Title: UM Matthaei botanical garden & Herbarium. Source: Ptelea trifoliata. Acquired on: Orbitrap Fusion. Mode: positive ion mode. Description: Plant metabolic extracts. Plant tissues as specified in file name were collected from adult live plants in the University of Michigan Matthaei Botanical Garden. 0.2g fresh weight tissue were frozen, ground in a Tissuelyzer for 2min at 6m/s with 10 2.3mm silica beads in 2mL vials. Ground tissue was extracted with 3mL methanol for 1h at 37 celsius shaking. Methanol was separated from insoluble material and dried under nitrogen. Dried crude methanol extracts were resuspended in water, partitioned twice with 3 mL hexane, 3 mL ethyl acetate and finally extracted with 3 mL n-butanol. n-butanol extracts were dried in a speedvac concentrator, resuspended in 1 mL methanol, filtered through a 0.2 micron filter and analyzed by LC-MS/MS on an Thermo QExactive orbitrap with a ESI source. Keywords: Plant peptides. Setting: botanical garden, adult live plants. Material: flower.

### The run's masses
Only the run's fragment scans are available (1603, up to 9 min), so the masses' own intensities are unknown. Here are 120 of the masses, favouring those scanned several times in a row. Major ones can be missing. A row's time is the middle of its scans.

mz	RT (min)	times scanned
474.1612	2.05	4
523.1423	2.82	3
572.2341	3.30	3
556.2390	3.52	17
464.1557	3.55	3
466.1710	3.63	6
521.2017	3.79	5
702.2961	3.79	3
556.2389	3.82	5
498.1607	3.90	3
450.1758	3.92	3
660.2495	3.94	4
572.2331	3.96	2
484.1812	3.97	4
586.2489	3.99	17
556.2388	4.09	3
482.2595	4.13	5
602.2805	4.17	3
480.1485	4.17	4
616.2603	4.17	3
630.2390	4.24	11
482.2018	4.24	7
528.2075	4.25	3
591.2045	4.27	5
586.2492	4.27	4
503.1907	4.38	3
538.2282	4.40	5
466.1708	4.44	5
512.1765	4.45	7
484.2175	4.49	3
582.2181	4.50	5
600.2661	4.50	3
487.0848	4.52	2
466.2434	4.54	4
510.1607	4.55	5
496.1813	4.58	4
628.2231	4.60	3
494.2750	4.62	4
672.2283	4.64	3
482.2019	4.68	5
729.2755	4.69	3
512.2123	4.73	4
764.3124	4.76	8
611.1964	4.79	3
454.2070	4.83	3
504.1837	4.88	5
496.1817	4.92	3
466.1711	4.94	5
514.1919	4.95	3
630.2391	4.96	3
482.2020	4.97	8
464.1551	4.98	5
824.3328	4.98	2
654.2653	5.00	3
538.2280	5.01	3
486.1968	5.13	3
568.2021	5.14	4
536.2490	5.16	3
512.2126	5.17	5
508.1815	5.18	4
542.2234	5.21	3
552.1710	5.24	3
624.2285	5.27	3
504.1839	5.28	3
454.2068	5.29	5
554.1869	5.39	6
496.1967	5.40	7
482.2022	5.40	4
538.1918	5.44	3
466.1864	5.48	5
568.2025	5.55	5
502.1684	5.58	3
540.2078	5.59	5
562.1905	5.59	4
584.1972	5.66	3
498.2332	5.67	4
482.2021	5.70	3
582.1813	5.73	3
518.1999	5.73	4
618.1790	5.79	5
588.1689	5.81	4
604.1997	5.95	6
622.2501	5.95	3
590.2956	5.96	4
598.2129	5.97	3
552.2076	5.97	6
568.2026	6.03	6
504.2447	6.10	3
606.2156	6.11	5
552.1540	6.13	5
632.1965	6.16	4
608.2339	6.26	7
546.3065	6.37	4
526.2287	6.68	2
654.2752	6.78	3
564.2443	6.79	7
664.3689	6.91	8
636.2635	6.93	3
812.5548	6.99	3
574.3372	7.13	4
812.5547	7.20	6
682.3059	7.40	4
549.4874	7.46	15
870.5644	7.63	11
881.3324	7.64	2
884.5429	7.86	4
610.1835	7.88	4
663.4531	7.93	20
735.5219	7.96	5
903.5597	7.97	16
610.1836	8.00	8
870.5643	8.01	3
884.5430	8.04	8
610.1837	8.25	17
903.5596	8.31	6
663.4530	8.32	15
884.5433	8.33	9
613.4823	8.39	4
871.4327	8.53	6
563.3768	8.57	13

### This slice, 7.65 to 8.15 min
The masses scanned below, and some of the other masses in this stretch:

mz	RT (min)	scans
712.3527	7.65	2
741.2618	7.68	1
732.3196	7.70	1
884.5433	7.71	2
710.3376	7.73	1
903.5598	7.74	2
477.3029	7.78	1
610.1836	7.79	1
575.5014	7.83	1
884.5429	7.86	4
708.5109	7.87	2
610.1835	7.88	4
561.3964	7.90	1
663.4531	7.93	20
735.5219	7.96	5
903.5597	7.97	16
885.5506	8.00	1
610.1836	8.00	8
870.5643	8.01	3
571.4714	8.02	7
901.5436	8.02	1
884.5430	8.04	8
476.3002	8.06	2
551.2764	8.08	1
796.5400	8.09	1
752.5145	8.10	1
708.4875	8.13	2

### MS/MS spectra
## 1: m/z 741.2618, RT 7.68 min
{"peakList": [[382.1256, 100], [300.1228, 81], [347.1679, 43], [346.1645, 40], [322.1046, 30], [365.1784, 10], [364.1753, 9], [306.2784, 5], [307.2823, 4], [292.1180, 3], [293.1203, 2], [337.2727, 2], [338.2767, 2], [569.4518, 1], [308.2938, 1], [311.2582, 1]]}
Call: Tentative composition C34H45O18+. A better scan would help confirm this.

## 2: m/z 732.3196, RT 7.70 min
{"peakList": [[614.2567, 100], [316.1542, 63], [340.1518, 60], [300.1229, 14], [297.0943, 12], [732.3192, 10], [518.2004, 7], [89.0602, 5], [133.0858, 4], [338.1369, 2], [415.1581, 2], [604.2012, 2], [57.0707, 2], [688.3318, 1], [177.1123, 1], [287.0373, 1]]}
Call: Formula candidates: C35H51NNaO14+, score 0.14. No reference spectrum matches.

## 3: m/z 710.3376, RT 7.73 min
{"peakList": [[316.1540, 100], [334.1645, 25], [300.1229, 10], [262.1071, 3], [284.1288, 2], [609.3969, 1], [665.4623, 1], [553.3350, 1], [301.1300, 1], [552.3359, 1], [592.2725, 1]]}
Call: Formula candidates: C35H52NO14+, score 0.48. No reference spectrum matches.

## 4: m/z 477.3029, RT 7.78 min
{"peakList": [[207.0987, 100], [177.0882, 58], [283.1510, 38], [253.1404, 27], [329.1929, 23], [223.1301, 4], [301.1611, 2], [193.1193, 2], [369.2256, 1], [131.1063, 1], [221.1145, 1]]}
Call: Formula: undetermined. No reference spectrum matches.

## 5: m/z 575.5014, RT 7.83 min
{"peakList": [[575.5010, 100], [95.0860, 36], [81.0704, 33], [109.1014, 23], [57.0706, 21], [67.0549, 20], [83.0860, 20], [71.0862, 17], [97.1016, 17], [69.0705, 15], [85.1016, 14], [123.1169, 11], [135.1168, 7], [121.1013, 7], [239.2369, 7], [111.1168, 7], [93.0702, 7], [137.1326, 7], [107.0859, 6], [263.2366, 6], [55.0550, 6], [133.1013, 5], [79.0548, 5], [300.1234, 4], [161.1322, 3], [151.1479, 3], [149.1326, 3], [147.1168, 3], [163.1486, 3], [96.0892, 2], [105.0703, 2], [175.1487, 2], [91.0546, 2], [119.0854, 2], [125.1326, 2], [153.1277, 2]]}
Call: Likely formula C37H68O5 ([M+H-H2O]+, ion C37H67O4+). Class: Glycerolipids.
Peak assignments:
  m/z 575.5010 C37H67O4+ precursor
  m/z 263.2366 C18H31O+
  m/z 239.2369 C16H31O+
  m/z 175.1487 C13H19+
  m/z 163.1486 C12H19+
  m/z 161.1322 C12H17+
  m/z 153.1277 C10H17O+
  m/z 151.1479 C11H19+
  m/z 149.1326 C11H17+
  m/z 147.1168 C11H15+
  m/z 137.1326 C10H17+
  m/z 135.1168 C10H15+
  m/z 133.1013 C10H13+
  m/z 125.1326 C9H17+
  m/z 123.1169 C9H15+
  m/z 121.1013 C9H13+
  m/z 119.0854 C9H11+
  m/z 111.1168 C8H15+
  m/z 109.1014 C8H13+
  m/z 107.0859 C8H11+
  m/z 105.0703 C8H9+
  m/z 97.1016 C7H13+
  m/z 95.0860 C7H11+
  m/z 93.0702 C7H9+
  m/z 91.0546 C7H7+
  m/z 85.1016 C6H13+
  m/z 83.0860 C6H11+
  m/z 81.0704 C6H9+
  m/z 79.0548 C6H7+
  m/z 71.0862 C5H11+
  m/z 69.0705 C5H9+
  m/z 67.0549 C5H7+
  m/z 57.0706 C4H9+
  m/z 55.0550 C4H7+

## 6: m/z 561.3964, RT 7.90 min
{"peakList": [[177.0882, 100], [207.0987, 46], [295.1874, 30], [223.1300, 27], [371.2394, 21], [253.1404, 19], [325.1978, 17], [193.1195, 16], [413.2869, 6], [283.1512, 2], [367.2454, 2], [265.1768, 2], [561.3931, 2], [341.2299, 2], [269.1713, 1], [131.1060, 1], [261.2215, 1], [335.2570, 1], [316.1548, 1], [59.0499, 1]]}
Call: Likely formula C28H58O9 ([M+Na]+, ion C28H58NaO9+). Another ion of the same compound would help confirm this.
Peak assignments:
  m/z 561.3931 C28H58NaO9+ precursor
  m/z 413.2869 C21H42NaO6+
  m/z 371.2394 C18H36NaO6+

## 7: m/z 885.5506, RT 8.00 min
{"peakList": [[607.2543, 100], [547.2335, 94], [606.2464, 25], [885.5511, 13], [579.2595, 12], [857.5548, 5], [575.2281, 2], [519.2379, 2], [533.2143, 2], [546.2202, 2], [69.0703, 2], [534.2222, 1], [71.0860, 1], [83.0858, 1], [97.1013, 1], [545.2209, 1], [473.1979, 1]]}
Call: Tentatively Pheophytin-b, C=Cc1c(C)c2cc3nc(c4c5[nH]c(cc6nc(cc1[nH]2)C(C=O)=C6CC)c(C)c5C(=O)C4C(=O)OC)C(CCC(=O)OCC=C(C)CCCC(C)CCCC(C)CCCC(C)C)C3C or a related isomer (C55H72N4O6, [M+H]+).
Peak assignments:
  m/z 885.5511 C55H73N4O6+ precursor
  m/z 857.5548 C54H73N4O5+ loss of CO
  m/z 607.2543 C35H35N4O6+
  m/z 606.2464 C35H34N4O6+•
  m/z 579.2595 C34H35N4O5+
  m/z 547.2335 C33H31N4O4+

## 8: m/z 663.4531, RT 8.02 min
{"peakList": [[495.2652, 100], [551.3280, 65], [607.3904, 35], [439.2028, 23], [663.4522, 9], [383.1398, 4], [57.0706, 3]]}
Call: [M+H]+ of Tris(2,4-di-tert-butylphenyl)phosphate (C42H63O4P); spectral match. CC(C)(C)c1ccc(OP(=O)(Oc2ccc(C(C)(C)C)cc2C(C)(C)C)Oc2ccc(C(C)(C)C)cc2C(C)(C)C)c(C(C)(C)C)c1.
Peak assignments:
  m/z 663.4522 C42H64O4P+ precursor
  m/z 607.3904 C38H56O4P+ loss of C4H8
  m/z 551.3280 C34H48O4P+
  m/z 495.2652 C30H40O4P+
  m/z 439.2028 C26H32O4P+
  m/z 383.1398 C22H24O4P+

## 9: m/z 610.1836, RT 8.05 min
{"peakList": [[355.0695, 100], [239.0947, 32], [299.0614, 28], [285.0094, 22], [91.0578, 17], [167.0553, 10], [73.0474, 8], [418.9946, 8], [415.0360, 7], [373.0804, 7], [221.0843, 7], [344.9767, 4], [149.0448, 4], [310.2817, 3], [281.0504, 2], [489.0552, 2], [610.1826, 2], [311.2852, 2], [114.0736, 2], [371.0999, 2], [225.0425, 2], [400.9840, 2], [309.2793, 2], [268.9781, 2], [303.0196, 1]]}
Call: Reads as siloxane background ion.

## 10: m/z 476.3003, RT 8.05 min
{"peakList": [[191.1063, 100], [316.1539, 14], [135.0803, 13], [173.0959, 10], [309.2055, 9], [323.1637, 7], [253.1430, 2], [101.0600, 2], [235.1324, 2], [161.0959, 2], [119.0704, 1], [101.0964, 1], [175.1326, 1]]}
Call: [M+NH4]+ of C27H38O6, probably CCCCOCCOCC(O)COc1ccc(C(C)(C)c2ccc(OCC3CO3)cc2)cc1. Class: Benzene and substituted derivatives.
Peak assignments:
  m/z 316.1539 C18H22NO4+
  m/z 309.2055 C18H29O4+
  m/z 191.1063 C12H15O2+
  m/z 173.0959 C12H13O+
  m/z 135.0803 C9H11O+
Chance of each structure for C27H38O6 [M+NH4]+:
  CCCCOCCOCC(O)COc1ccc(C(C)(C)c2ccc(OCC3CO3)cc2)cc1, p=77%
  not listed, p=23%

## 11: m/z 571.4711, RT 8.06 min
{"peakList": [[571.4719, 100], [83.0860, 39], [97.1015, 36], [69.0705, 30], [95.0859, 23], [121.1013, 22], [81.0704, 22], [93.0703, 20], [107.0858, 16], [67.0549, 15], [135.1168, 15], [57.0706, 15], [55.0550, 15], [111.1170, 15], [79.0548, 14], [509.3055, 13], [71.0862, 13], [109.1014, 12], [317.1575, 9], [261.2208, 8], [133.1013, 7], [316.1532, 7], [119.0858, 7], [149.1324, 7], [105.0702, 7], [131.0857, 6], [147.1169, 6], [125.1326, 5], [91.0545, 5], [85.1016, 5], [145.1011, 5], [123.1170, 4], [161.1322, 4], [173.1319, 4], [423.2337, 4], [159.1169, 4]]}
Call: Tentative composition C37H63O4+.
Peak assignments:
  m/z 571.4719 C37H63O4+ precursor
  m/z 261.2208 C18H29O+
  m/z 173.1319 C13H17+
  m/z 161.1322 C12H17+
  m/z 159.1169 C12H15+
  m/z 149.1324 C11H17+
  m/z 147.1169 C11H15+
  m/z 145.1011 C11H13+
  m/z 135.1168 C10H15+
  m/z 133.1013 C10H13+
  m/z 131.0857 C10H11+
  m/z 125.1326 C9H17+
  m/z 123.1170 C9H15+
  m/z 121.1013 C9H13+
  m/z 119.0858 C9H11+
  m/z 111.1170 C8H15+
  m/z 109.1014 C8H13+
  m/z 107.0858 C8H11+
  m/z 105.0702 C8H9+
  m/z 97.1015 C7H13+
  m/z 95.0859 C7H11+
  m/z 93.0703 C7H9+
  m/z 91.0545 C7H7+
  m/z 85.1016 C6H13+
  m/z 83.0860 C6H11+
  m/z 81.0704 C6H9+
  m/z 79.0548 C6H7+
  m/z 71.0862 C5H11+
  m/z 69.0705 C5H9+
  m/z 67.0549 C5H7+
  m/z 57.0706 C4H9+
  m/z 55.0550 C4H7+

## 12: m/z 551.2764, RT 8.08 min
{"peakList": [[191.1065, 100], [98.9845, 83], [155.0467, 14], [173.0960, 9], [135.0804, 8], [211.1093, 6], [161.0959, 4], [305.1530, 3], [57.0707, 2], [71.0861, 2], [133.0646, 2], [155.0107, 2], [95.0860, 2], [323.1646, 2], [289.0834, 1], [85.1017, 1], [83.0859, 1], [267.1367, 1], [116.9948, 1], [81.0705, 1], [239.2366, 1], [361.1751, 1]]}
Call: Likely formula C29H43O8P ([M+H]+, ion C29H44O8P+).
Peak assignments:
  m/z 211.1093 C8H20O4P+
  m/z 191.1065 C12H15O2+
  m/z 173.0960 C12H13O+
  m/z 155.0467 C4H12O4P+
  m/z 135.0804 C9H11O+
  m/z 98.9845 H4O4P+
Chance of each structure for C29H43O8P [M+H]+:
  CCCCOP(=O)(OCCCC)OCC(O)COc1ccc(C(C)(C)c2ccc(OCC3CO3)cc2)cc1 (in silico), p=20%
  not listed, p=80%

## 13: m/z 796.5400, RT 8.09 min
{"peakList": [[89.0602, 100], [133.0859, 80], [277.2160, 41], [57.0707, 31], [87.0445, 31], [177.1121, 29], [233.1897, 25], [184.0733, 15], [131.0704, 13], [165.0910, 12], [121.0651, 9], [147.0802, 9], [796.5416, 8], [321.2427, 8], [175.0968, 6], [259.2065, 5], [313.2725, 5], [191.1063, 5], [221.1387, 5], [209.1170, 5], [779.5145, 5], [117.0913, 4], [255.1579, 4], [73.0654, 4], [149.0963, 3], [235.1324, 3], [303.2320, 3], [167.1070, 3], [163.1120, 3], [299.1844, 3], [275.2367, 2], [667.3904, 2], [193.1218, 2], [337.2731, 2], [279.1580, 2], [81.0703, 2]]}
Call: Likely formula C40H74O14 ([M+NH4]+, ion C40H78NO14+).
Peak assignments:
  m/z 796.5416 C40H78NO14+ precursor
  m/z 779.5145 C40H75O14+ loss of NH3
  m/z 321.2427 C20H33O3+
  m/z 313.2725 C19H37O3+
  m/z 277.2160 C18H29O2+
  m/z 259.2065 C18H27O+
  m/z 233.1897 C16H25O+
  m/z 221.1387 C10H21O5+
  m/z 209.1170 C12H17O3+
  m/z 191.1063 C12H15O2+
  m/z 177.1121 C8H17O4+
  m/z 175.0968 C8H15O4+
  m/z 165.0910 C10H13O2+
  m/z 147.0802 C10H11O+
  m/z 133.0859 C6H13O3+
  m/z 131.0704 C6H11O3+
  m/z 121.0651 C8H9O+
  m/z 89.0602 C4H9O2+
  m/z 87.0445 C4H7O2+
  m/z 57.0707 C4H9+
Chance of each structure for C40H74O14 [M+NH4]+:
  Triton X-100.13, CC(C)(C)CC(C)(C)c1ccc(OCCOCCOCCOCCOCCOCCOCCOCCOCCOCCOCCOCCOCCO)cc1, p=48%
  CCCCCCCCc1ccc(OCCOCCOCCOCCOCCOCCOCCOCCOCCOCCOCCOCCOCCO)cc1, p=15%
  not listed, p=37%

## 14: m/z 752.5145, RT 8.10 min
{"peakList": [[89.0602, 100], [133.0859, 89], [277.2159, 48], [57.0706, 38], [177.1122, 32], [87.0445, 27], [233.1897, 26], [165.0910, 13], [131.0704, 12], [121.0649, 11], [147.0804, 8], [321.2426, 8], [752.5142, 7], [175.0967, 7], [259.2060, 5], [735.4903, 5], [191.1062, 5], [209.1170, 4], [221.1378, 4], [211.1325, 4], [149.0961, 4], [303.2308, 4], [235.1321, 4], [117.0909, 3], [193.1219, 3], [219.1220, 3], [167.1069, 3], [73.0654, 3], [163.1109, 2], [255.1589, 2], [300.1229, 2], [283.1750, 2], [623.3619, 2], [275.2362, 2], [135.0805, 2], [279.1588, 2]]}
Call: [M+NH4]+ of C38H70O13, probably CC(C)(C)CC(C)(C)c1ccc(OCCOCCOCCOCCOCCOCCOCCOCCOCCOCCOCCOCCO)cc1.
Peak assignments:
  m/z 752.5142 C38H74NO13+ precursor
  m/z 735.4903 C38H71O13+ loss of NH3
  m/z 321.2426 C20H33O3+
  m/z 277.2159 C18H29O2+
  m/z 259.2060 C18H27O+
  m/z 233.1897 C16H25O+
  m/z 221.1378 C10H21O5+
  m/z 209.1170 C12H17O3+
  m/z 191.1062 C12H15O2+
  m/z 177.1122 C8H17O4+
  m/z 175.0967 C8H15O4+
  m/z 165.0910 C10H13O2+
  m/z 147.0804 C10H11O+
  m/z 133.0859 C6H13O3+
  m/z 131.0704 C6H11O3+
  m/z 121.0649 C8H9O+
  m/z 89.0602 C4H9O2+
  m/z 87.0445 C4H7O2+
  m/z 57.0706 C4H9+
Chance of each structure for C38H70O13 [M+NH4]+:
  CC(C)(C)CC(C)(C)c1ccc(OCCOCCOCCOCCOCCOCCOCCOCCOCCOCCOCCOCCO)cc1, p=74%
  CCCCCCCCc1ccc(OCCOCCOCCOCCOCCOCCOCCOCCOCCOCCOCCOCCO)cc1, p=4%
  not listed, p=22%

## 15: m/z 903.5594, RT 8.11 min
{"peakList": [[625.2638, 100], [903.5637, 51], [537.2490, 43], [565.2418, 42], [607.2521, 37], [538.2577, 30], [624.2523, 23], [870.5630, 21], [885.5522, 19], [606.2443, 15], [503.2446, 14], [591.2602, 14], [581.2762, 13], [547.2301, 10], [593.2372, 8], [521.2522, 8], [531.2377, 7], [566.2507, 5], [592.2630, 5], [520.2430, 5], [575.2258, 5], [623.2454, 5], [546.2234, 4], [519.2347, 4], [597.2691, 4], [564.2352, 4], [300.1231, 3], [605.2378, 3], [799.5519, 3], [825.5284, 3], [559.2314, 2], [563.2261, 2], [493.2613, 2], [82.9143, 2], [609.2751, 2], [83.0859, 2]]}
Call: Tentatively C=Cc1c(C)c2cc3nc(c4c5nc(cc6[nH]c(cc1[nH]2)c(C)c6CC)C(C)=C5C(=O)OC4(O)C(=O)OC)C(CCC(=O)OCC=C(C)CCCC(C)CCCC(C)CCCC(C)C)C3C or a related isomer (C55H74N4O7, [M+H]+). Class: Tetrapyrroles and derivatives.
Peak assignments:
  m/z 903.5637 C55H75N4O7+ precursor
  m/z 885.5522 C55H73N4O6+ loss of H2O
  m/z 625.2638 C35H37N4O7+
  m/z 607.2521 C35H35N4O6+
  m/z 606.2443 C35H34N4O6+•
  m/z 593.2372 C34H33N4O6+
  m/z 591.2602 C35H35N4O5+
  m/z 581.2762 C34H37N4O5+
  m/z 565.2418 C33H33N4O5+
  m/z 547.2301 C30H33N3O7+•
  m/z 546.2234 C30H32N3O7+
  m/z 537.2490 C32H33N4O4+
  m/z 520.2430 C29H34N3O6+

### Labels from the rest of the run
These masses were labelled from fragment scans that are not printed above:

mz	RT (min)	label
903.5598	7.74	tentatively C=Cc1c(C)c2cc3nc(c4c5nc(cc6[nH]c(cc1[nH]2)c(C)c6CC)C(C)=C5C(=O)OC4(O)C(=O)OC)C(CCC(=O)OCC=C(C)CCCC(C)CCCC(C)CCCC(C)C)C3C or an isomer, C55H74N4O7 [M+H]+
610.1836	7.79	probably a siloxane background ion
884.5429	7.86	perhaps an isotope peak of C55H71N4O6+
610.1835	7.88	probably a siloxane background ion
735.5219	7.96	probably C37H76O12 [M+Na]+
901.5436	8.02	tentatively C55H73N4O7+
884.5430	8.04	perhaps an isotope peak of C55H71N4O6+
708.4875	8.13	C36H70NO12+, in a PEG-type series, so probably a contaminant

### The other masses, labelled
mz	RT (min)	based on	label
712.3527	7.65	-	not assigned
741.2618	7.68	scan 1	tentatively C34H45O18+
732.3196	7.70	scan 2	not assigned
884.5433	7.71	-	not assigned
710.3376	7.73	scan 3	not assigned
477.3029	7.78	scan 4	not assigned
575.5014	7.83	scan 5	probably C37H68O5 [M+H-H2O]+
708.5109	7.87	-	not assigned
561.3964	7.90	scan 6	probably C28H58O9 [M+Na]+
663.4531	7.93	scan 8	putatively Tris(2,4-di-tert-butylphenyl)phosphate, C42H63O4P [M+H]+, usually a lab contaminant
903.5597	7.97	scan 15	tentatively C=Cc1c(C)c2cc3nc(c4c5nc(cc6[nH]c(cc1[nH]2)c(C)c6CC)C(C)=C5C(=O)OC4(O)C(=O)OC)C(CCC(=O)OCC=C(C)CCCC(C)CCCC(C)CCCC(C)C)C3C or an isomer, C55H74N4O7 [M+H]+
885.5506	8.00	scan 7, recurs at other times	tentatively Pheophytin-b or an isomer, C55H72N4O6 [M+H]+ (perhaps background, or a peak's tail)
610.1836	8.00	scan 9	probably a siloxane background ion
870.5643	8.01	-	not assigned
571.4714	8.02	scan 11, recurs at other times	tentatively C37H63O4+ (perhaps background, or a peak's tail)
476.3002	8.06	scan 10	likely CCCCOCCOCC(O)COc1ccc(C(C)(C)c2ccc(OCC3CO3)cc2)cc1, C27H38O6 [M+NH4]+, usually a lab contaminant
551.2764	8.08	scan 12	probably C29H43O8P [M+H]+
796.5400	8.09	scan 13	probably C40H74O14 [M+NH4]+, in a PEG-type series, so probably a contaminant
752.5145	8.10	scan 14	likely CC(C)(C)CC(C)(C)c1ccc(OCCOCCOCCOCCOCCOCCOCCOCCOCCOCCOCCOCCO)cc1, C38H70O13 [M+NH4]+, usually a lab contaminant